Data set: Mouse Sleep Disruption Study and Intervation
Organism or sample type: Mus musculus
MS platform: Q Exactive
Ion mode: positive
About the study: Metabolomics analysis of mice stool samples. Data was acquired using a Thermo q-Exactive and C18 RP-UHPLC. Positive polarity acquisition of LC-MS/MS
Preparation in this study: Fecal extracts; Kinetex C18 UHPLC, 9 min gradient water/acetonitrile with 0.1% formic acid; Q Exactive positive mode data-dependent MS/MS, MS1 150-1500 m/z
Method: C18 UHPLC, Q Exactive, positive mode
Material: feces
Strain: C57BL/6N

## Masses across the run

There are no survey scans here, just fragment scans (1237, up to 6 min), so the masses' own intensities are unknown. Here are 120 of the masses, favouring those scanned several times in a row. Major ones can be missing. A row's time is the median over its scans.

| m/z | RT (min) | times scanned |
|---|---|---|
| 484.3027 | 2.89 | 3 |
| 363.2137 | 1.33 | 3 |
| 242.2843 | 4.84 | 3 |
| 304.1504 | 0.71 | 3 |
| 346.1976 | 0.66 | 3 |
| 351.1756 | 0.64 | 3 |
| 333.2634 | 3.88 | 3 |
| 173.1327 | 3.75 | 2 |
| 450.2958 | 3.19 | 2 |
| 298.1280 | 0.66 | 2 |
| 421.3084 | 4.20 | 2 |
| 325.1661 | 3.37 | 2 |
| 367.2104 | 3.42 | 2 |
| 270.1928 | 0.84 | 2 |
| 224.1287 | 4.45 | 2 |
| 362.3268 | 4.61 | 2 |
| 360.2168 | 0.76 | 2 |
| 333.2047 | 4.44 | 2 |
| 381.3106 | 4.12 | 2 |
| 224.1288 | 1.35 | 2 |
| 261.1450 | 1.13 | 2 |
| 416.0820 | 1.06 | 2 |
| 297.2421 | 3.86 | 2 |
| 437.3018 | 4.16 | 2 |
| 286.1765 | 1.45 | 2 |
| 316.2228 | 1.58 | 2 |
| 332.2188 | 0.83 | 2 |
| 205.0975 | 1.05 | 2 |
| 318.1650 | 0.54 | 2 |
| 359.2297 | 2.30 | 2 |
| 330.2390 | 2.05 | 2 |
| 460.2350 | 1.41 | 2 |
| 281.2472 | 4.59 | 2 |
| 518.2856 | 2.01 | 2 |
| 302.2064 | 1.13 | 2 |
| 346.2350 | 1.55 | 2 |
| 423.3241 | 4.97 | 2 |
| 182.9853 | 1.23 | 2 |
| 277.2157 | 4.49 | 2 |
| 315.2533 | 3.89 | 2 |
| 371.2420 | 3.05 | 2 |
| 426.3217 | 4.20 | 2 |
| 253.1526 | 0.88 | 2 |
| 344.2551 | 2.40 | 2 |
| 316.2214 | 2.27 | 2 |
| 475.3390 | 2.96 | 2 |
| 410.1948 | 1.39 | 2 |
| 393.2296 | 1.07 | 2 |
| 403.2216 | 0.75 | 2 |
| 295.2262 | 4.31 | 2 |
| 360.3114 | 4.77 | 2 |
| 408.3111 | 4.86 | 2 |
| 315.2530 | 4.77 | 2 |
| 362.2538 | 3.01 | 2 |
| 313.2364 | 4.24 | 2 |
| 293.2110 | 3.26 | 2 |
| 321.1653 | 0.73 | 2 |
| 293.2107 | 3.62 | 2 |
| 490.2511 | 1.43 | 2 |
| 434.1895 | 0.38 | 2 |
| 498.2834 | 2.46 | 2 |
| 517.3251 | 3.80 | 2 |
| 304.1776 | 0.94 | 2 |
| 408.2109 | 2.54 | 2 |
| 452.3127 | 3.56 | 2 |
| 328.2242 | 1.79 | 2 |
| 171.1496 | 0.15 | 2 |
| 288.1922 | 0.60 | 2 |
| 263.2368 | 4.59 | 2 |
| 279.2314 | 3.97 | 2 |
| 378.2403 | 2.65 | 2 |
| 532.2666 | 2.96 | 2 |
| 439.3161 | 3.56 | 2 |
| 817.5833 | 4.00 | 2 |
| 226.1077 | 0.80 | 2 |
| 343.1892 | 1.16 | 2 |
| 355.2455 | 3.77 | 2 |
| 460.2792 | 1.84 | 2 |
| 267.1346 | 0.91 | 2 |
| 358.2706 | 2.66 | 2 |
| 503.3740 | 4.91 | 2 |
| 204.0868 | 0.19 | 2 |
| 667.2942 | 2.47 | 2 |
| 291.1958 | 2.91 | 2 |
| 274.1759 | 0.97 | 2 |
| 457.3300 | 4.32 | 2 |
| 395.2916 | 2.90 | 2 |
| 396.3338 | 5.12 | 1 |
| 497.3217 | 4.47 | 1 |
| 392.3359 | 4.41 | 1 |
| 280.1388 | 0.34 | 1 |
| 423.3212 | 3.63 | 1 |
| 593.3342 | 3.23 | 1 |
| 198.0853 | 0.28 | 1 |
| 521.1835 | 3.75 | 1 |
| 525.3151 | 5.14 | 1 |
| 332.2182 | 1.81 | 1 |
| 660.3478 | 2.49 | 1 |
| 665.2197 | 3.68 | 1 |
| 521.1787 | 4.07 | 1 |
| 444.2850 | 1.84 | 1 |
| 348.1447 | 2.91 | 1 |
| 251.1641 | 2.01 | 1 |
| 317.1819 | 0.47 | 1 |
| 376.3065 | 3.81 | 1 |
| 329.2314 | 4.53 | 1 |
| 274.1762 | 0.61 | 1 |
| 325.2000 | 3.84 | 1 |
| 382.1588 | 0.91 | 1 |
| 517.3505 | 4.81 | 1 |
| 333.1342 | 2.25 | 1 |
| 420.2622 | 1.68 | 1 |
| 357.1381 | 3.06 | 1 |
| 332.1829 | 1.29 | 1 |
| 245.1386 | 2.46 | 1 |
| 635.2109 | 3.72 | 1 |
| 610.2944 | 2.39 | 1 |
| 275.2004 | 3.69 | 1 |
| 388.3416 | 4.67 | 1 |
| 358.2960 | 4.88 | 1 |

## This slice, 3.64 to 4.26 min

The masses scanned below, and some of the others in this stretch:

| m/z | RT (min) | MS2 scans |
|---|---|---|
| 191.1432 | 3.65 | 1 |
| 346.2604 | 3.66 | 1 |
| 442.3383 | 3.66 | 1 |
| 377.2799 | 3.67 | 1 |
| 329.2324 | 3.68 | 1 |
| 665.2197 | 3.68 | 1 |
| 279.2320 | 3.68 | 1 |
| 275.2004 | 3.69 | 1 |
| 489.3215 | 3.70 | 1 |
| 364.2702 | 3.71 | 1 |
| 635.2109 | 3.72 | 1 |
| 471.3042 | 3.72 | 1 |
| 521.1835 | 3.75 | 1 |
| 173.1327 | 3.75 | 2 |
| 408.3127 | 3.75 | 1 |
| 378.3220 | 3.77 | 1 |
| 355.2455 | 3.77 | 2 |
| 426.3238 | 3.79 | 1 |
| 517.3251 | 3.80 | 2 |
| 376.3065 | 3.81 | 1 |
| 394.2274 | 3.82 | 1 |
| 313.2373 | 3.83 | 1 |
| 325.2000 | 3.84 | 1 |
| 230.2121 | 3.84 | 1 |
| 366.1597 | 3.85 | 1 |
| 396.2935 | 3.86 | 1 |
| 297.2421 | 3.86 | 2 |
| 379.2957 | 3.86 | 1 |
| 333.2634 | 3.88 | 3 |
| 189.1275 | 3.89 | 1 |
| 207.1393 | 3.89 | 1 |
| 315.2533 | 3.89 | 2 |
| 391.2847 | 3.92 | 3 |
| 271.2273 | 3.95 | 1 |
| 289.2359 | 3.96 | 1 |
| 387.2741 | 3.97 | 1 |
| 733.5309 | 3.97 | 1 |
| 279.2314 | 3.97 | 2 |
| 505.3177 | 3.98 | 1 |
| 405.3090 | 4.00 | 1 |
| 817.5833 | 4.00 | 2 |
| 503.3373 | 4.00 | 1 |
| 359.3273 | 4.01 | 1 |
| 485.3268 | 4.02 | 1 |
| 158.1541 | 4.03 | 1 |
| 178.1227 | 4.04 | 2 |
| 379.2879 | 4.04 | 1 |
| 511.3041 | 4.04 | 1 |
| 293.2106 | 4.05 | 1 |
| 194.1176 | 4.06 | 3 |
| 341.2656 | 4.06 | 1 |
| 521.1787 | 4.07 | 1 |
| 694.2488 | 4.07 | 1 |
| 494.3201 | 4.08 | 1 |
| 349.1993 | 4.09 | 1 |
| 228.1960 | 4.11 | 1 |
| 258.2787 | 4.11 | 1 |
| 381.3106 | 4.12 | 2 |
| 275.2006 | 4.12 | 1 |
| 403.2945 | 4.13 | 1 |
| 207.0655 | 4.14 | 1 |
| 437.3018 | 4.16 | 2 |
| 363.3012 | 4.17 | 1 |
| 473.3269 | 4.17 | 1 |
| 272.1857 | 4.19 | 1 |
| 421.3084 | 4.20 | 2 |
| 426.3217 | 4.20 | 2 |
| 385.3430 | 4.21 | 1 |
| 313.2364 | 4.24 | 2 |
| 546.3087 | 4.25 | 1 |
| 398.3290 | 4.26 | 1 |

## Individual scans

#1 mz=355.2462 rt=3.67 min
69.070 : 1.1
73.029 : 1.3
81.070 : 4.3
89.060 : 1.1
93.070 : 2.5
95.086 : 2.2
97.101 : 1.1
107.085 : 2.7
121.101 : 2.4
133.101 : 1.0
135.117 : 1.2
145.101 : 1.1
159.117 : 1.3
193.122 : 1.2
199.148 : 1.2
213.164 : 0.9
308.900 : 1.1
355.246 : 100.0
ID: Fragments with one fitting formula: 159.117 C12H15+, 145.101 C11H13+, 135.117 C10H15+, 133.101 C10H13+, 121.101 C9H13+, 107.085 C8H11+, 97.101 C7H13+, 95.086 C7H11+, 93.070 C7H9+, 89.060 C4H9O2+, 81.070 C6H9+, 73.029 C3H5O2+, 69.070 C5H9+. Commonly read as 89.060 (polyethylene glycol unit), though other structures fit. Formula candidates: C20H35O5+, score 0.17. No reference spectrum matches. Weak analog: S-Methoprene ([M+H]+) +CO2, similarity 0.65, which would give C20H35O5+.

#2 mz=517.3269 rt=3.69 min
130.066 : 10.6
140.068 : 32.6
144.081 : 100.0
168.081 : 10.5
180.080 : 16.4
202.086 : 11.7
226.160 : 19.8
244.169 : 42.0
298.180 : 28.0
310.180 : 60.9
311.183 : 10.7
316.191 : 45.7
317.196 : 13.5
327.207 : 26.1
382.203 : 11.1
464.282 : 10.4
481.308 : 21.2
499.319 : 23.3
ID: Formula C29H44N2O6 ([M+H]+), rings plus double bonds: 9. No structure assigned.
Assigned peaks:
- 130.066 = C9H8N+
- 144.081 = C10H10N+
- 168.081 = C12H10N+
- 180.080 = C13H10N+
- 202.086 = C12H12NO2+
- 226.160 = C16H20N+
- 244.169 = C16H22NO+
- 298.180 = C19H24NO2+
- 310.180 = C20H24NO2+
- 316.191 = C19H26NO3+
- 327.207 = C20H27N2O2+ (C9H18O4 lost)
- 464.282 = C29H38NO4+ (2 H2O + NH3 lost)
- 481.308 = C29H41N2O4+ (2 H2O lost)
- 499.319 = C29H43N2O5+ (H2O lost)

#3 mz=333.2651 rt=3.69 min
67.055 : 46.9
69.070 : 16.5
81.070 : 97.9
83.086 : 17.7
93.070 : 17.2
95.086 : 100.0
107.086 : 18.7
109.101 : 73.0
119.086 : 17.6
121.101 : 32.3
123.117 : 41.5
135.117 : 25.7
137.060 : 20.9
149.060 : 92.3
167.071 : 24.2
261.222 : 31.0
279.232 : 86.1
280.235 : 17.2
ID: [M+H]+ of C18H36O5; a weak lead is 9,10,11-trihydroxyoctadecanoic acid, CCCCCCCC(O)C(O)C(O)CCCCCCCC(=O)O or something close to it. (p = 0.65).
Assigned peaks:
- 67.055 = C5H7+
- 69.070 = C5H9+
- 81.070 = C6H9+
- 83.086 = C6H11+
- 93.070 = C7H9+
- 95.086 = C7H11+
- 107.086 = C8H11+
- 109.101 = C8H13+
- 119.086 = C9H11+
- 121.101 = C9H13+
- 123.117 = C9H15+
- 135.117 = C10H15+
- 137.060 = C8H9O2+
- 261.222 = C18H29O+
- 279.232 = C18H31O2+ (3 H2O lost)
Chance of each structure for C18H36O5 [M+H]+:
- 9,10,11-trihydroxyoctadecanoic acid, CCCCCCCC(O)C(O)C(O)CCCCCCCC(=O)O, p=0.12
- Isophloionolic acid, O=C(O)CCCCCCCC(O)C(O)CCCCCCCCO, p=0.05
- 9,10,12-trihydroxyoctadecanoic acid, CCCCCCC(O)CC(O)C(O)CCCCCCCC(=O)O, p=0.03
- none of these, p=0.80

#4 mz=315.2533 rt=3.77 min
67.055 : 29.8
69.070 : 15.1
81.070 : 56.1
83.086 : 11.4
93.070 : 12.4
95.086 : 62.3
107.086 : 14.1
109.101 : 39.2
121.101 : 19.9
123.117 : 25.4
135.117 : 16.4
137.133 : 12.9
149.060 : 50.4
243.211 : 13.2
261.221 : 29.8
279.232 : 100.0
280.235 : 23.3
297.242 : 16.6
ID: Elutes with scan 3, and together they fit one molecule, C18H36O5, as [M+H]+ there and [M+H-H2O]+ here. Without that clue: Tentatively the lipid FA 18:1;O2 (C18H34O4, [M+H]+). (p = 0.53).
Assigned peaks:
- 67.055 = C5H7+
- 69.070 = C5H9+
- 81.070 = C6H9+
- 83.086 = C6H11+
- 93.070 = C7H9+
- 95.086 = C7H11+
- 107.086 = C8H11+
- 109.101 = C8H13+
- 121.101 = C9H13+
- 123.117 = C9H15+ (C9H20O4 lost)
- 135.117 = C10H15+
- 137.133 = C10H17+ (C8H18O4 lost)
- 243.211 = C18H27+
- 261.221 = C18H29O+ (3 H2O lost)
- 279.232 = C18H31O2+ (2 H2O lost)
- 297.242 = C18H33O3+ (H2O lost)

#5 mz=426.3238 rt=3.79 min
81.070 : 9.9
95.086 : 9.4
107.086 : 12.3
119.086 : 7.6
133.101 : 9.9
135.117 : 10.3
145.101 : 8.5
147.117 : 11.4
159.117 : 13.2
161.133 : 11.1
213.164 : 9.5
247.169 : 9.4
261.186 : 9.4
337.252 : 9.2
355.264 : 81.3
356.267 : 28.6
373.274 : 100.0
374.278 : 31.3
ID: cholic acid, CC(CCC(=O)O)C1CCC2C3C(O)CC4CC(O)CCC4(C)C3CC(O)C12C or a close isomer (C24H40O5, [M+NH4]+). (p = 0.98).
Assigned peaks:
- 81.070 = C6H9+
- 95.086 = C7H11+
- 107.086 = C8H11+
- 119.086 = C9H11+
- 133.101 = C10H13+
- 135.117 = C10H15+
- 145.101 = C11H13+
- 147.117 = C11H15+
- 159.117 = C12H15+
- 161.133 = C12H17+
- 213.164 = C16H21+
- 337.252 = C24H33O+
- 355.264 = C24H35O2+
- 373.274 = C24H37O3+ (2 H2O + NH3 lost)
Chance of each structure for C24H40O5 [M+NH4]+:
- cholic acid, CC(CCC(=O)O)C1CCC2C3C(O)CC4CC(O)CCC4(C)C3CC(O)C12C, p=0.45
- Muricholic acid, CC(CCC(=O)O)C1CCC2C3C(O)C(O)C4CC(O)CCC4(C)C3CCC12C, p=0.10
- CC(CCC(=O)O)C1C(O)CC2C3C(O)CC4CCCCC4(C)C3CC(O)C21C, p=0.07
- CC(CCC(=O)O)C1CC(O)C2C3CCC4CC(O)CCC4(C)C3C(O)CC12C, p=0.05
- 1,3,12-Trihydroxycholan-24-oic acid, CC(CCC(=O)O)C1CCC2C3CCC4CC(O)CC(O)C4(C)C3CC(O)C12C, p=0.04
- none of these, p=0.29

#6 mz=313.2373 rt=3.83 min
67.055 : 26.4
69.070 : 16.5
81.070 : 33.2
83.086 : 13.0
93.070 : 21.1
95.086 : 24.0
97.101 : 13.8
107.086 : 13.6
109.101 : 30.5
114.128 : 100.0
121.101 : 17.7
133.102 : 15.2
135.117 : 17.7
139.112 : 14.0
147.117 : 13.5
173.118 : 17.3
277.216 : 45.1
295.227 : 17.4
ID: C18H33O4+; most likely C18H32O4 as [M+H]+. No structure assigned. (p = 0.74).
Assigned peaks:
- 67.055 = C5H7+
- 69.070 = C5H9+
- 81.070 = C6H9+
- 83.086 = C6H11+
- 93.070 = C7H9+
- 95.086 = C7H11+
- 97.101 = C7H13+
- 107.086 = C8H11+
- 109.101 = C8H13+
- 121.101 = C9H13+ (C9H20O4 lost)
- 133.102 = C10H13+
- 135.117 = C10H15+ (C8H18O4 lost)
- 139.112 = C9H15O+ (C9H18O3 lost)
- 147.117 = C11H15+
- 173.118 = C9H17O3+ (C9H16O lost)
- 277.216 = C18H29O2+ (2 H2O lost)
- 295.227 = C18H31O3+ (H2O lost)

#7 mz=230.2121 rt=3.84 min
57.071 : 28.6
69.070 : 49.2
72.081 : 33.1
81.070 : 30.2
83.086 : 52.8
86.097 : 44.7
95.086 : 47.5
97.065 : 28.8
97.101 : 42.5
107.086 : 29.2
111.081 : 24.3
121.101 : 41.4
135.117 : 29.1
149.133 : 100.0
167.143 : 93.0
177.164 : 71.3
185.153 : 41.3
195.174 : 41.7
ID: Ion formula C13H28NO2+; adduct and structure open. (p = 0.98).
Assigned peaks:
- 57.071 = C4H9+ (C9H19NO2 lost)
- 69.070 = C5H9+ (C8H19NO2 lost)
- 81.070 = C6H9+
- 83.086 = C6H11+ (C7H17NO2 lost)
- 95.086 = C7H11+
- 97.065 = C6H9O+
- 97.101 = C7H13+ (C6H15NO2 lost)
- 107.086 = C8H11+
- 111.081 = C7H11O+
- 121.101 = C9H13+
- 135.117 = C10H15+
- 149.133 = C11H17+
- 167.143 = C11H19O+
- 177.164 = C13H21+ (2 H2O + NH3 lost)
- 185.153 = C11H21O2+ (C2H7N lost)
- 195.174 = C13H23O+ (H2O + NH3 lost)

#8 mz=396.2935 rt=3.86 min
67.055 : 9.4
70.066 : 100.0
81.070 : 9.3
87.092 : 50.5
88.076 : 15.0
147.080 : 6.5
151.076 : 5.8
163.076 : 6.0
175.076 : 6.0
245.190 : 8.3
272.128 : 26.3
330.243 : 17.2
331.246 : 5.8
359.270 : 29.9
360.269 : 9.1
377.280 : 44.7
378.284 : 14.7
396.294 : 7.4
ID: Best ion formula, uncertain: C22H39N2O4+. What was isolated is the M+1 isotope of that ion. (p = 0.63)

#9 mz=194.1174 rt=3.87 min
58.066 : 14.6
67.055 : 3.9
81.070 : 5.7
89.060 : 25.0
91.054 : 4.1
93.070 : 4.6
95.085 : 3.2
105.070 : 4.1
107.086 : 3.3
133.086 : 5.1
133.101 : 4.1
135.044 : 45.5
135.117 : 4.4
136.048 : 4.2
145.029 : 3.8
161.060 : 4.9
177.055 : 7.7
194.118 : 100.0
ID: Ion formula C11H16NO2+; adduct and structure open. (p = 1.00).
Assigned peaks:
- 58.066 = C3H8N+ (C8H8O2 lost)
- 67.055 = C5H7+ (C6H9NO2 lost)
- 81.070 = C6H9+ (C5H7NO2 lost)
- 91.054 = C7H7+ (C4H9NO2 lost)
- 93.070 = C7H9+ (C4H7NO2 lost)
- 95.085 = C7H11+ (C4H5NO2 lost)
- 105.070 = C8H9+ (C3H7NO2 lost)
- 107.086 = C8H11+ (C3H5NO2 lost)
- 133.101 = C10H13+ (CH3NO2 lost)
- 135.044 = C8H7O2+ (C3H9N lost)
- 135.117 = C10H15+ (CHNO2 lost)
- 194.118 = C11H16NO2+ (precursor)
Chance of each structure for C11H16NO2 [M]+:
- (4-carboxyphenyl)methyl-trimethylazanium, C[N+](C)(C)Cc1ccc(C(=O)O)cc1, p=0.15
- none of these, p=0.85

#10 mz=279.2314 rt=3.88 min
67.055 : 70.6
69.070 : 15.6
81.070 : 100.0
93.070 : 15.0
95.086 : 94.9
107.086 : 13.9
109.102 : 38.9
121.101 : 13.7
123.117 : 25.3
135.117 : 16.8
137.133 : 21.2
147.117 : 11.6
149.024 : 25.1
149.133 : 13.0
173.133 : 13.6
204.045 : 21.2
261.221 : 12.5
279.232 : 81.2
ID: Ion formula C18H31O2+; adduct and structure open. (p = 1.00). Class: Fatty Acyls.
Assigned peaks:
- 67.055 = C5H7+
- 69.070 = C5H9+
- 81.070 = C6H9+ (C12H22O2 lost)
- 93.070 = C7H9+ (C11H22O2 lost)
- 95.086 = C7H11+ (C11H20O2 lost)
- 107.086 = C8H11+ (C10H20O2 lost)
- 109.102 = C8H13+ (C10H18O2 lost)
- 121.101 = C9H13+ (C9H18O2 lost)
- 123.117 = C9H15+ (C9H16O2 lost)
- 135.117 = C10H15+ (C8H16O2 lost)
- 137.133 = C10H17+ (C8H14O2 lost)
- 147.117 = C11H15+ (C7H16O2 lost)
- 149.133 = C11H17+ (C7H14O2 lost)
- 261.221 = C18H29O+ (H2O lost)
- 279.232 = C18H31O2+ (precursor)

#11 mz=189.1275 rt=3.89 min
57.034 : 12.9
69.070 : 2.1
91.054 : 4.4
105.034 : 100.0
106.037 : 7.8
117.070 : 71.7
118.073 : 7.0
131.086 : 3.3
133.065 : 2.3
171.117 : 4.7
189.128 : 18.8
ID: Ion formula C13H17O+; adduct and structure open. (p = 1.00).
Assigned peaks:
- 57.034 = C3H5O+ (C10H12 lost)
- 91.054 = C7H7+ (C6H10O lost)
- 105.034 = C7H5O+ (C6H12 lost)
- 117.070 = C9H9+ (C4H8O lost)
- 171.117 = C13H15+ (H2O lost)
- 189.128 = C13H17O+ (precursor)

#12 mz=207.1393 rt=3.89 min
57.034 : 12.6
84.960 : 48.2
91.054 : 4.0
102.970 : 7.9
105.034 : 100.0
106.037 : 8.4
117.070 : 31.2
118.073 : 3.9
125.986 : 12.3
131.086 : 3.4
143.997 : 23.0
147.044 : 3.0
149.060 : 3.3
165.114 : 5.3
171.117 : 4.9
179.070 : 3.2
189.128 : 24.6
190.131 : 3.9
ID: C13H19O2+; most likely C13H18O2 as [M+H]+. No structure assigned. (p = 0.93).
Assigned peaks:
- 57.034 = C3H5O+ (C10H14O lost)
- 105.034 = C7H5O+ (C6H14O lost)
- 117.070 = C9H9+ (C4H10O2 lost)
- 171.117 = C13H15+ (2 H2O lost)
- 189.128 = C13H17O+ (H2O lost)

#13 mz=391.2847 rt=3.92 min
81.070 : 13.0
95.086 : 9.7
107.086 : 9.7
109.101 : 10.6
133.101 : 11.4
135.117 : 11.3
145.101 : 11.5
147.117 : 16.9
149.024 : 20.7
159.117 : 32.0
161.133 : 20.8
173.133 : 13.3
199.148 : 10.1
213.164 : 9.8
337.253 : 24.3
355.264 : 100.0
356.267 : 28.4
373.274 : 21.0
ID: C24H39O4+; most likely C24H38O4 as [M+H]+. No structure assigned. (p = 0.81).
Assigned peaks:
- 81.070 = C6H9+
- 95.086 = C7H11+
- 107.086 = C8H11+
- 109.101 = C8H13+
- 133.101 = C10H13+
- 135.117 = C10H15+
- 145.101 = C11H13+
- 147.117 = C11H15+
- 149.024 = C8H5O3+
- 159.117 = C12H15+
- 161.133 = C12H17+
- 173.133 = C13H17+
- 199.148 = C15H19+ (C9H20O4 lost)
- 213.164 = C16H21+ (C8H18O4 lost)
- 337.253 = C24H33O+ (3 H2O lost)
- 355.264 = C24H35O2+ (2 H2O lost)
- 373.274 = C24H37O3+ (H2O lost)
Chance of each structure for C24H38O4 [M+H]+:
- 3beta,6beta-Dihydroxychol-4-en-24-oic Acid, CC(CCC(=O)O)C1CCC2C3CC(O)C4=CC(O)CCC4(C)C3CCC12C, p=0.06
- 3beta,7beta-Dihydroxychol-5-en-24-oic Acid, CC(CCC(=O)O)C1CCC2C3C(O)C=C4CC(O)CCC4(C)C3CCC12C, p=0.06
- none of these, p=0.88

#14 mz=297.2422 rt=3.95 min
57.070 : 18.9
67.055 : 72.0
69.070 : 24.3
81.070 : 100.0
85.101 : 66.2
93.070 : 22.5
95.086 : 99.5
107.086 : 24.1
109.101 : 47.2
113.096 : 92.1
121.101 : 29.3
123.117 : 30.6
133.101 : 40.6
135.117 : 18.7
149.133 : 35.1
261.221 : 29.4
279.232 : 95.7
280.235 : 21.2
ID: This mass peaks at the same time as that of scan 3, and the two masses fit one molecule, C18H36O5, as [M+H]+ there and [M+H-2H2O]+ here. That would make the ion C18H33O3+.
Assigned peaks:
- 57.070 = C4H9+
- 67.055 = C5H7+
- 69.070 = C5H9+
- 81.070 = C6H9+
- 85.101 = C6H13+
- 93.070 = C7H9+
- 95.086 = C7H11+
- 107.086 = C8H11+ (C10H22O3 lost)
- 109.101 = C8H13+ (C10H20O3 lost)
- 113.096 = C7H13O+ (C11H20O2 lost)
- 121.101 = C9H13+ (C9H20O3 lost)
- 123.117 = C9H15+ (C9H18O3 lost)
- 133.101 = C10H13+
- 135.117 = C10H15+ (C8H18O3 lost)
- 149.133 = C11H17+ (C7H16O3 lost)
- 261.221 = C18H29O+ (2 H2O lost)
- 279.232 = C18H31O2+ (H2O lost)

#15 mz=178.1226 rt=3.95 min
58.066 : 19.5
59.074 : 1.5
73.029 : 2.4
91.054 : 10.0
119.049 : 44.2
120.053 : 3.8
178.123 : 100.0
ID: Ion formula C11H16NO+; adduct and structure open. (p = 1.00). Class: Benzene and substituted derivatives.
Assigned peaks:
- 58.066 = C3H8N+ (C8H8O lost)
- 91.054 = C7H7+ (C4H9NO lost)
- 119.049 = C8H7O+ (C3H9N lost)
- 178.123 = C11H16NO+ (precursor)
Chance of each structure for C11H16NO [M]+:
- (3-formylphenyl)methyl-trimethylazanium, C[N+](C)(C)Cc1cccc(C=O)c1, p=0.34
- (2-formylphenyl)methyl-trimethylazanium, C[N+](C)(C)Cc1ccccc1C=O, p=0.27
- trimethyl(phenacyl)azanium, C[N+](C)(C)CC(=O)c1ccccc1, p=0.16
- (4-formylphenyl)methyl-trimethylazanium, C[N+](C)(C)Cc1ccc(C=O)cc1, p=0.04
- none of these, p=0.19

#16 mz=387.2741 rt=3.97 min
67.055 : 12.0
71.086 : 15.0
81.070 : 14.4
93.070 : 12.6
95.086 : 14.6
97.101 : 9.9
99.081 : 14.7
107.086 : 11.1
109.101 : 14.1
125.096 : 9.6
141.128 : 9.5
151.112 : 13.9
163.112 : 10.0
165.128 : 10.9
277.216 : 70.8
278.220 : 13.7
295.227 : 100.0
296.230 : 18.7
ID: C21H39O6+; most likely C21H38O6 as [M+H]+. No structure assigned. (p = 0.94).
Assigned peaks:
- 67.055 = C5H7+
- 71.086 = C5H11+
- 81.070 = C6H9+
- 93.070 = C7H9+
- 95.086 = C7H11+
- 97.101 = C7H13+
- 99.081 = C6H11O+
- 107.086 = C8H11+
- 109.101 = C8H13+
- 125.096 = C8H13O+
- 141.128 = C9H17O+
- 151.112 = C10H15O+
- 163.112 = C11H15O+
- 165.128 = C11H17O+
- 277.216 = C18H29O2+
- 295.227 = C18H31O3+ (C3H8O3 lost)

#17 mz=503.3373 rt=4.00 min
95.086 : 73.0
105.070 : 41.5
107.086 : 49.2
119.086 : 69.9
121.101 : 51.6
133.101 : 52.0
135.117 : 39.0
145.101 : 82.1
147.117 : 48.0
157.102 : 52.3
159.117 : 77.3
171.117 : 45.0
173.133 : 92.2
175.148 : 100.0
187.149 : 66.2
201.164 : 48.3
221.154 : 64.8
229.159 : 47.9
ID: Tentative: ilexgeninA (C30H46O6, [M+H]+), CC1CCC2(C(=O)O)CCC3(C)C(=CCC4C5(C)CCC(O)C(C)(C(=O)O)C5CCC43C)C2C1(C)O, or a close isomer.
Assigned peaks:
- 95.086 = C7H11+
- 105.070 = C8H9+
- 107.086 = C8H11+
- 119.086 = C9H11+
- 121.101 = C9H13+
- 133.101 = C10H13+
- 135.117 = C10H15+
- 145.101 = C11H13+
- 147.117 = C11H15+
- 157.102 = C12H13+
- 159.117 = C12H15+
- 171.117 = C13H15+
- 173.133 = C13H17+
- 175.148 = C13H19+
- 187.149 = C14H19+
- 201.164 = C15H21+
- 221.154 = C14H21O2+

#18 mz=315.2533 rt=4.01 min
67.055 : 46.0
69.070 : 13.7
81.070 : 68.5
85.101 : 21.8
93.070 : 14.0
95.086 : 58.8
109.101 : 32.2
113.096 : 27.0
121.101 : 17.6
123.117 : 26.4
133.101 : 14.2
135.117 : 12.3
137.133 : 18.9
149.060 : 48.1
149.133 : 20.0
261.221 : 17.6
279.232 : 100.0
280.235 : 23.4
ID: This mass peaks at the same time as that of scan 3, and the two masses fit one molecule, C18H36O5, as [M+H]+ there and [M+H-H2O]+ here. That would make the ion C18H35O4+.
Assigned peaks:
- 67.055 = C5H7+
- 69.070 = C5H9+
- 81.070 = C6H9+
- 85.101 = C6H13+
- 93.070 = C7H9+
- 95.086 = C7H11+
- 109.101 = C8H13+
- 113.096 = C7H13O+
- 121.101 = C9H13+
- 123.117 = C9H15+ (C9H20O4 lost)
- 133.101 = C10H13+
- 135.117 = C10H15+
- 137.133 = C10H17+ (C8H18O4 lost)
- 149.133 = C11H17+
- 261.221 = C18H29O+ (3 H2O lost)
- 279.232 = C18H31O2+ (2 H2O lost)

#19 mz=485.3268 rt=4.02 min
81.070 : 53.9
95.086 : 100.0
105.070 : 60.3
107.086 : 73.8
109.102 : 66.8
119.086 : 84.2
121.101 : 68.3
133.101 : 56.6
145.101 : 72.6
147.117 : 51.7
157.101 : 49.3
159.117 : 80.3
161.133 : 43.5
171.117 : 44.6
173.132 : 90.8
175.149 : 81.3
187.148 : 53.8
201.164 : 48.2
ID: Elutes with scan 17, and together they fit one molecule, C30H46O6, as [M+H]+ there and [M+H-H2O]+ here. The ion is then C30H45O5+.
Assigned peaks:
- 81.070 = C6H9+
- 95.086 = C7H11+
- 105.070 = C8H9+
- 107.086 = C8H11+
- 109.102 = C8H13+
- 119.086 = C9H11+
- 121.101 = C9H13+
- 133.101 = C10H13+
- 145.101 = C11H13+
- 147.117 = C11H15+
- 157.101 = C12H13+
- 159.117 = C12H15+
- 161.133 = C12H17+
- 171.117 = C13H15+
- 173.132 = C13H17+
- 175.149 = C13H19+
- 187.148 = C14H19+
- 201.164 = C15H21+

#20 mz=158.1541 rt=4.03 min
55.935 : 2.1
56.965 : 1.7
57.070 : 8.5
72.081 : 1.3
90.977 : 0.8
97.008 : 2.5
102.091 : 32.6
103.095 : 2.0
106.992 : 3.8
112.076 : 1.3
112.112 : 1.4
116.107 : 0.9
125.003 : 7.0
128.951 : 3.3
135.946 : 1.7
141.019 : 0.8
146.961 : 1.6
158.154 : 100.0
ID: Ion formula C9H20NO+; adduct and structure open. (p = 1.00).
Assigned peaks:
- 57.070 = C4H9+ (C5H11NO lost)
- 72.081 = C4H10N+ (C5H10O lost)
- 102.091 = C5H12NO+ (C4H8 lost)
- 112.112 = C7H14N+ (C2H6O lost)
- 158.154 = C9H20NO+ (precursor)

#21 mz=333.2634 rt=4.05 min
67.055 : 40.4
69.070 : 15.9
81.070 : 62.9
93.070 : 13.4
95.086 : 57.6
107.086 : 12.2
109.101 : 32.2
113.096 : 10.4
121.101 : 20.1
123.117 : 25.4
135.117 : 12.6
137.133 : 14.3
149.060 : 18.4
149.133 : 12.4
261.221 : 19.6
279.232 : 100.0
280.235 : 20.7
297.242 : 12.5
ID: C18H37O5+; most likely C18H36O5 as [M+H]+. No structure assigned. (p = 0.98). Class: Fatty Acyls.
Assigned peaks:
- 67.055 = C5H7+
- 69.070 = C5H9+
- 81.070 = C6H9+
- 93.070 = C7H9+
- 95.086 = C7H11+
- 107.086 = C8H11+
- 109.101 = C8H13+
- 113.096 = C7H13O+
- 121.101 = C9H13+
- 123.117 = C9H15+
- 135.117 = C10H15+
- 137.133 = C10H17+
- 149.133 = C11H17+
- 261.221 = C18H29O+
- 279.232 = C18H31O2+ (3 H2O lost)
- 297.242 = C18H33O3+ (2 H2O lost)
Chance of each structure for C18H36O5 [M+H]+:
- CCCCCC(O)C(O)CC(O)CCCCCCCCC(=O)O (in silico), p=0.05
- 9,10,13-trihydroxystearic acid, CCCCCC(O)CCC(O)C(O)CCCCCCCC(=O)O, p=0.04
- 9,12,13-trihydroxyoctadecanoic acid, CCCCCC(O)C(O)CCC(O)CCCCCCCC(=O)O (in silico), p=0.03
- none of these, p=0.88

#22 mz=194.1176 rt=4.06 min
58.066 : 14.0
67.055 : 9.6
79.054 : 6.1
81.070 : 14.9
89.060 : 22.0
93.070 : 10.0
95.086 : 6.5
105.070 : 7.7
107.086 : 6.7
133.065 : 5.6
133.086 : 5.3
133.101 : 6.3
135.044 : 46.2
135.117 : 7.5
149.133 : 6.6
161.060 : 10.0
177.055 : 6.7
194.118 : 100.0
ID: Ion formula C11H16NO2+; adduct and structure open. (p = 1.00).
Assigned peaks:
- 58.066 = C3H8N+ (C8H8O2 lost)
- 67.055 = C5H7+ (C6H9NO2 lost)
- 79.054 = C6H7+ (C5H9NO2 lost)
- 81.070 = C6H9+ (C5H7NO2 lost)
- 93.070 = C7H9+ (C4H7NO2 lost)
- 95.086 = C7H11+ (C4H5NO2 lost)
- 105.070 = C8H9+ (C3H7NO2 lost)
- 107.086 = C8H11+ (C3H5NO2 lost)
- 133.065 = C9H9O+ (C2H7NO lost)
- 133.101 = C10H13+ (CH3NO2 lost)
- 135.044 = C8H7O2+ (C3H9N lost)
- 135.117 = C10H15+ (CHNO2 lost)
- 194.118 = C11H16NO2+ (precursor)
Chance of each structure for C11H16NO2 [M]+:
- (4-carboxyphenyl)methyl-trimethylazanium, C[N+](C)(C)Cc1ccc(C(=O)O)cc1, p=0.15
- none of these, p=0.85

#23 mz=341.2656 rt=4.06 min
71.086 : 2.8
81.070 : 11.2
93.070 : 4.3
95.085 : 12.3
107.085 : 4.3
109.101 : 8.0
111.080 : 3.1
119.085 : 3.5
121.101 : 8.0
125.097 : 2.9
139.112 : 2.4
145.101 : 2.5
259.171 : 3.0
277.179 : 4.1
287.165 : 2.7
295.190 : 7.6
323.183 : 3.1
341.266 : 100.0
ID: Fragments with one fitting formula: 139.112 C9H15O+, 125.097 C8H13O+, 121.101 C9H13+, 119.085 C9H11+, 109.101 C8H13+, 107.085 C8H11+, 95.085 C7H11+, 93.070 C7H9+, 81.070 C6H9+, 71.086 C5H11+. No confident formula. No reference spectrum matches.

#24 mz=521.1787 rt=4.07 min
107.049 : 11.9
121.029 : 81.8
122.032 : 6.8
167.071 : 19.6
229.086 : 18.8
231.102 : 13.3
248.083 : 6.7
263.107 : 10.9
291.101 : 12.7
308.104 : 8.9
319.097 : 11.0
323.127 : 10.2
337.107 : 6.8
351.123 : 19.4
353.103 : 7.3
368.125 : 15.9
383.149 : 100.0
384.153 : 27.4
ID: Ion formula C29H29O9+; adduct and structure open. (p = 0.93).
Assigned peaks:
- 107.049 = C7H7O+
- 121.029 = C7H5O2+
- 167.071 = C9H11O3+
- 229.086 = C14H13O3+
- 231.102 = C14H15O3+
- 263.107 = C18H15O2+
- 291.101 = C19H15O3+
- 319.097 = C20H15O4+
- 323.127 = C20H19O4+ (C9H10O5 lost)
- 337.107 = C20H17O5+ (C9H12O4 lost)
- 351.123 = C21H19O5+ (C8H10O4 lost)
- 353.103 = C20H17O6+ (C9H12O3 lost)
- 368.125 = C21H20O6+•
- 383.149 = C22H23O6+ (C7H6O3 lost)

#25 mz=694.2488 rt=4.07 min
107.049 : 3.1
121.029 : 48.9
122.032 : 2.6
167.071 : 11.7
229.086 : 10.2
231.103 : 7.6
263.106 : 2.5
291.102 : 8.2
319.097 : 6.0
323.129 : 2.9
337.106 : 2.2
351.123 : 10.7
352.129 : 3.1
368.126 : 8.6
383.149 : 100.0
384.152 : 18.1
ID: C36H40NO13+; most likely C36H36O13 as [M+NH4]+. No structure assigned. (p = 0.93).
Assigned peaks:
- 121.029 = C7H5O2+
- 167.071 = C9H11O3+
- 229.086 = C14H13O3+
- 231.103 = C14H15O3+
- 291.102 = C19H15O3+
- 319.097 = C20H15O4+
- 351.123 = C21H19O5+
- 383.149 = C22H23O6+

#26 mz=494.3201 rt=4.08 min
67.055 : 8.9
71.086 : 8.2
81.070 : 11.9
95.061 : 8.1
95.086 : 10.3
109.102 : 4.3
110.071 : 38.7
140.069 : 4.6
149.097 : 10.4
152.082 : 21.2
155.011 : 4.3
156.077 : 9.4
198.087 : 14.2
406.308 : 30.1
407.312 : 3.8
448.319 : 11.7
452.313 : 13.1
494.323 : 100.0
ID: C26H44N3O6+; most likely C26H43N3O6 as [M+H]+. No structure assigned. (p = 0.91).
Assigned peaks:
- 67.055 = C5H7+
- 71.086 = C5H11+
- 81.070 = C6H9+
- 95.061 = C5H7N2+
- 95.086 = C7H11+
- 109.102 = C8H13+
- 110.071 = C5H8N3+
- 149.097 = C10H13O+
- 152.082 = C7H10N3O+
- 156.077 = C6H10N3O2+
- 198.087 = C8H12N3O3+
- 406.308 = C23H40N3O3+ (C3H4O3 lost)
- 448.319 = C25H42N3O4+ (CH2O2 lost)
- 452.313 = C24H42N3O5+ (C2H2O lost)
- 494.323 = C26H44N3O6+ (precursor)
Chance of each structure for C26H43N3O6 [M+H]+:
- CC(=O)N(C(=O)CCCCCCCCCCCCCCCCC(=O)O)C(Cc1cnc[nH]1)C(=O)O (in silico), p=0.17
- none of these, p=0.83

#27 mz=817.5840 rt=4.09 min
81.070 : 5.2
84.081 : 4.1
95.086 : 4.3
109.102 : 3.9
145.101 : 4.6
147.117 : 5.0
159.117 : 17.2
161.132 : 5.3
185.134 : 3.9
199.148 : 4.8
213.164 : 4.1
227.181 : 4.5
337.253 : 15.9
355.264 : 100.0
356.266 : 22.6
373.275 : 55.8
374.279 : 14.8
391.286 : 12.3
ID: Ion formula C48H81O10+; adduct and structure open. (p = 1.00).
Assigned peaks:
- 81.070 = C6H9+
- 95.086 = C7H11+
- 145.101 = C11H13+
- 147.117 = C11H15+
- 159.117 = C12H15+
- 161.132 = C12H17+
- 199.148 = C15H19+
- 213.164 = C16H21+
- 227.181 = C17H23+
- 337.253 = C24H33O+
- 355.264 = C24H35O2+
- 373.275 = C24H37O3+
- 391.286 = C24H39O4+

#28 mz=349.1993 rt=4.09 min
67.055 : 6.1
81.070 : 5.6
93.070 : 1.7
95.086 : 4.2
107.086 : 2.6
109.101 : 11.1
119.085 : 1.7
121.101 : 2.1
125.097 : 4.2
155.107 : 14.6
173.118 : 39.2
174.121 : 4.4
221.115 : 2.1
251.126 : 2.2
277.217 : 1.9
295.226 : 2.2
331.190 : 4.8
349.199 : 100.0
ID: Best ion formula, uncertain: C18H30NaO5+. (p = 0.67).
Assigned peaks:
- 67.055 = C5H7+
- 81.070 = C6H9+
- 93.070 = C7H9+
- 95.086 = C7H11+
- 107.086 = C8H11+
- 109.101 = C8H13+
- 119.085 = C9H11+
- 121.101 = C9H13+
- 125.097 = C8H13O+
- 155.107 = C9H15O2+ (C9H15NaO3 lost)
- 173.118 = C9H17O3+ (C9H13NaO2 lost)
- 221.115 = C11H18NaO3+ (C7H12O2 lost)
- 251.126 = C12H20NaO4+ (C6H10O lost)
- 331.190 = C18H28NaO4+ (H2O lost)
- 349.199 = C18H30NaO5+ (precursor)

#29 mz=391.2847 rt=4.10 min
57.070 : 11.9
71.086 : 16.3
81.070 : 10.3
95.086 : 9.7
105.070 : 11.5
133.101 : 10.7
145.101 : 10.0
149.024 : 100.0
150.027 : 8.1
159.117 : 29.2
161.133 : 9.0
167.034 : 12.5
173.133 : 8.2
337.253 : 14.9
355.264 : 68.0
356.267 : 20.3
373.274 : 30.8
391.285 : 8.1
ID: Ion formula C24H39O4+; adduct and structure open. (p = 1.00). Class: Steroids and steroid derivatives.
Assigned peaks:
- 57.070 = C4H9+
- 71.086 = C5H11+
- 81.070 = C6H9+
- 95.086 = C7H11+
- 105.070 = C8H9+
- 133.101 = C10H13+
- 145.101 = C11H13+
- 149.024 = C8H5O3+
- 159.117 = C12H15+
- 161.133 = C12H17+
- 167.034 = C8H7O4+
- 173.133 = C13H17+
- 337.253 = C24H33O+ (3 H2O lost)
- 355.264 = C24H35O2+ (2 H2O lost)
- 373.274 = C24H37O3+ (H2O lost)
- 391.285 = C24H39O4+ (precursor)

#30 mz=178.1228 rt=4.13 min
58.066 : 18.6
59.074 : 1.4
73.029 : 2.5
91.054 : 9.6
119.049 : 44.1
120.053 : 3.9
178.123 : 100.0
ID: Ion formula C11H16NO+; adduct and structure open. (p = 1.00). Class: Benzene and substituted derivatives.
Assigned peaks:
- 58.066 = C3H8N+ (C8H8O lost)
- 91.054 = C7H7+ (C4H9NO lost)
- 119.049 = C8H7O+ (C3H9N lost)
- 178.123 = C11H16NO+ (precursor)
Chance of each structure for C11H16NO [M]+:
- (3-formylphenyl)methyl-trimethylazanium, C[N+](C)(C)Cc1cccc(C=O)c1, p=0.34
- (2-formylphenyl)methyl-trimethylazanium, C[N+](C)(C)Cc1ccccc1C=O, p=0.27
- trimethyl(phenacyl)azanium, C[N+](C)(C)CC(=O)c1ccccc1, p=0.16
- (4-formylphenyl)methyl-trimethylazanium, C[N+](C)(C)Cc1ccc(C=O)cc1, p=0.04
- none of these, p=0.19

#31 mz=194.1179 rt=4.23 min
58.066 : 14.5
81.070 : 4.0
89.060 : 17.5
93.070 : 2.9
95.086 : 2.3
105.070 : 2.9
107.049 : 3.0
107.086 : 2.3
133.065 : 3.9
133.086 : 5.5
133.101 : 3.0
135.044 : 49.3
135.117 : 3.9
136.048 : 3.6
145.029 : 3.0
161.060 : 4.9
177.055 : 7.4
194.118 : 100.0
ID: Ion formula C11H16NO2+; adduct and structure open. (p = 1.00).
Assigned peaks:
- 58.066 = C3H8N+ (C8H8O2 lost)
- 81.070 = C6H9+ (C5H7NO2 lost)
- 93.070 = C7H9+ (C4H7NO2 lost)
- 95.086 = C7H11+ (C4H5NO2 lost)
- 105.070 = C8H9+ (C3H7NO2 lost)
- 107.049 = C7H7O+ (C4H9NO lost)
- 107.086 = C8H11+ (C3H5NO2 lost)
- 133.065 = C9H9O+ (C2H7NO lost)
- 133.101 = C10H13+ (CH3NO2 lost)
- 135.044 = C8H7O2+ (C3H9N lost)
- 135.117 = C10H15+ (CHNO2 lost)
- 194.118 = C11H16NO2+ (precursor)
Chance of each structure for C11H16NO2 [M]+:
- (4-carboxyphenyl)methyl-trimethylazanium, C[N+](C)(C)Cc1ccc(C(=O)O)cc1, p=0.15
- none of these, p=0.85

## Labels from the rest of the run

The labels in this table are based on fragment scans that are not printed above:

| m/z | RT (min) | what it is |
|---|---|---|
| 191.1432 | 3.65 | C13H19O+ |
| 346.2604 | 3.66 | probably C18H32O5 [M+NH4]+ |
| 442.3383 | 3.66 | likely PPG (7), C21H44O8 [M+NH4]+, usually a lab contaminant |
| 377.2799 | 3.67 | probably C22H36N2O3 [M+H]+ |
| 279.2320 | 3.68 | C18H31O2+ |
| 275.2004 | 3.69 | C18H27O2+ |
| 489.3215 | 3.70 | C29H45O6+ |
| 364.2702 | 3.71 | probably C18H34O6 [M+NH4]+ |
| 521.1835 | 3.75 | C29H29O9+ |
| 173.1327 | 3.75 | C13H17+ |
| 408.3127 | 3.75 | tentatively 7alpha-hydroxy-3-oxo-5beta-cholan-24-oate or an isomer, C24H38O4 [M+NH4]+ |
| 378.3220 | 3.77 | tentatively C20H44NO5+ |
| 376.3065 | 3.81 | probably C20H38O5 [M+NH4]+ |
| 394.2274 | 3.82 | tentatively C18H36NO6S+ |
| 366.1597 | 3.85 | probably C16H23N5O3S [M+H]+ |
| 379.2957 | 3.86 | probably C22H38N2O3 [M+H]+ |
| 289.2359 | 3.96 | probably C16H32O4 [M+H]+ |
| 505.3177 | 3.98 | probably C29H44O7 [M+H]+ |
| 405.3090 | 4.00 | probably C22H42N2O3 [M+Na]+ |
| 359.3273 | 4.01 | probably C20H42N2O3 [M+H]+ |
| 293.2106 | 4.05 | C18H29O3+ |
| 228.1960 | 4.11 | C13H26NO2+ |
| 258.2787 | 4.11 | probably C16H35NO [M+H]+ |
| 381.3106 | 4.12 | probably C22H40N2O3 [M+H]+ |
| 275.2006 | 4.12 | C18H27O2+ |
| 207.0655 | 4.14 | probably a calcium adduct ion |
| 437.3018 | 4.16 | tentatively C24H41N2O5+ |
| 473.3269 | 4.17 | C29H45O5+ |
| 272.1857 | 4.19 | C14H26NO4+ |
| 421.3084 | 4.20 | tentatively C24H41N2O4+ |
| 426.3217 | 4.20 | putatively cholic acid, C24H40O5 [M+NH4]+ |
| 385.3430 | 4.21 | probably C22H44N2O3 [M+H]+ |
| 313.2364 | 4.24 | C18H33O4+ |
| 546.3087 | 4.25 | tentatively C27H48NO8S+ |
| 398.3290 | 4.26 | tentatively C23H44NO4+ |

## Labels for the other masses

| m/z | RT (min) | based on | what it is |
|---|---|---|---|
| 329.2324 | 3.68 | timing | probably [M+H-H2O]+ of the molecule that gives 364.2702 (C18H34O6) |
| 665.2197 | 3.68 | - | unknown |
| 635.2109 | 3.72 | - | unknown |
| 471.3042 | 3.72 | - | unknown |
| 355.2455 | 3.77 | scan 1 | unknown |
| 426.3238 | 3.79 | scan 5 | cholic acid or an isomer, C24H40O5 [M+NH4]+ |
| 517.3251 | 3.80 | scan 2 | probably C29H44N2O6 [M+H]+ |
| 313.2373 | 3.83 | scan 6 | probably C18H32O4 [M+H]+ |
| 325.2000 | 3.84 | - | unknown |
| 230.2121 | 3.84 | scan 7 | C13H28NO2+ |
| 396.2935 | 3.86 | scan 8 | perhaps an isotope peak of C22H39N2O4+ |
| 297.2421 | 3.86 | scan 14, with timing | probably [M+H-H2O]+ of the molecule that gives 315.2533 (tentatively FA 18:1;O2) |
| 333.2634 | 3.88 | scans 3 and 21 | tentatively 9,10,11-trihydroxyoctadecanoic acid or an isomer, C18H36O5 [M+H]+ |
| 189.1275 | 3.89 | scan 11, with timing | probably [M+H-H2O]+ of the molecule that gives 207.1393 (C13H18O2) |
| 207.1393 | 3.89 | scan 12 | probably C13H18O2 [M+H]+ |
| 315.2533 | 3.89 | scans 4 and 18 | tentatively FA 18:1;O2, C18H34O4 [M+H]+ |
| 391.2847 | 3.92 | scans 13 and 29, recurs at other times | probably C24H38O4 [M+H]+ (perhaps background, or a peak's tail) |
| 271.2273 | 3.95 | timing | probably [M+H-H2O]+ of the molecule that gives 289.2359 (C16H32O4) |
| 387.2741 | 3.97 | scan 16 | probably C21H38O6 [M+H]+ |
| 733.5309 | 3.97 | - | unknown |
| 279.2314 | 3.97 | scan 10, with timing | probably [M+H-2H2O]+ of the molecule that gives 315.2533 (tentatively FA 18:1;O2) |
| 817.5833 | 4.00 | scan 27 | C48H81O10+ |
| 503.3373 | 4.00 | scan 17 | tentatively ilexgeninA or an isomer, C30H46O6 [M+H]+ |
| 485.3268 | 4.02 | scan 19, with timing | probably [M+H-H2O]+ of the molecule that gives 503.3373 (tentatively ilexgeninA or an isomer) |
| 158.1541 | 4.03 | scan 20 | C9H20NO+ |
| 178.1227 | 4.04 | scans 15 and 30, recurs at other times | C11H16NO+ (perhaps background, or a peak's tail) |
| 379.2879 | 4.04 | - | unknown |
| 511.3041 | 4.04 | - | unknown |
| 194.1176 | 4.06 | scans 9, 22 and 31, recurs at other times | C11H16NO2+ (perhaps background, or a peak's tail) |
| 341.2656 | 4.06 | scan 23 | unknown |
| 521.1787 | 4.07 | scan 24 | C29H29O9+ |
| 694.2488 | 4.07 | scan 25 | probably C36H36O13 [M+NH4]+ |
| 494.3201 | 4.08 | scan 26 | probably C26H43N3O6 [M+H]+ |
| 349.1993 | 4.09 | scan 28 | tentatively C18H30NaO5+ |
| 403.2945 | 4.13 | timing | probably [M+Na]+ of the molecule that gives 381.3106 (C22H40N2O3) |
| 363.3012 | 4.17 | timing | probably [M+H-H2O]+ of the molecule that gives 381.3106 (C22H40N2O3) |

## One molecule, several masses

- At 3.71 min, 2 masses probably come from one molecule, C18H34O6: 364.2702 [M+NH4]+ and 329.2324 [M+H-H2O]+.
- At 3.89 min, 2 masses probably come from one molecule, C13H18O2: 207.1393 [M+H]+ and 189.1275 [M+H-H2O]+.
- At 3.89 min, 3 masses probably come from one molecule, tentatively FA 18:1;O2 (C18H34O4): 315.2533 [M+H]+, 297.2421 [M+H-H2O]+ and 279.2314 [M+H-2H2O]+.
- At 3.96 min, 2 masses probably come from one molecule, C16H32O4: 289.2359 [M+H]+ and 271.2273 [M+H-H2O]+.
- At 4.00 min, 2 masses probably come from one molecule, tentatively ilexgeninA or an isomer (C30H46O6): 503.3373 [M+H]+ and 485.3268 [M+H-H2O]+.
- At 4.12 min, 3 masses probably come from one molecule, C22H40N2O3: 381.3106 [M+H]+, 403.2945 [M+Na]+ and 363.3012 [M+H-H2O]+.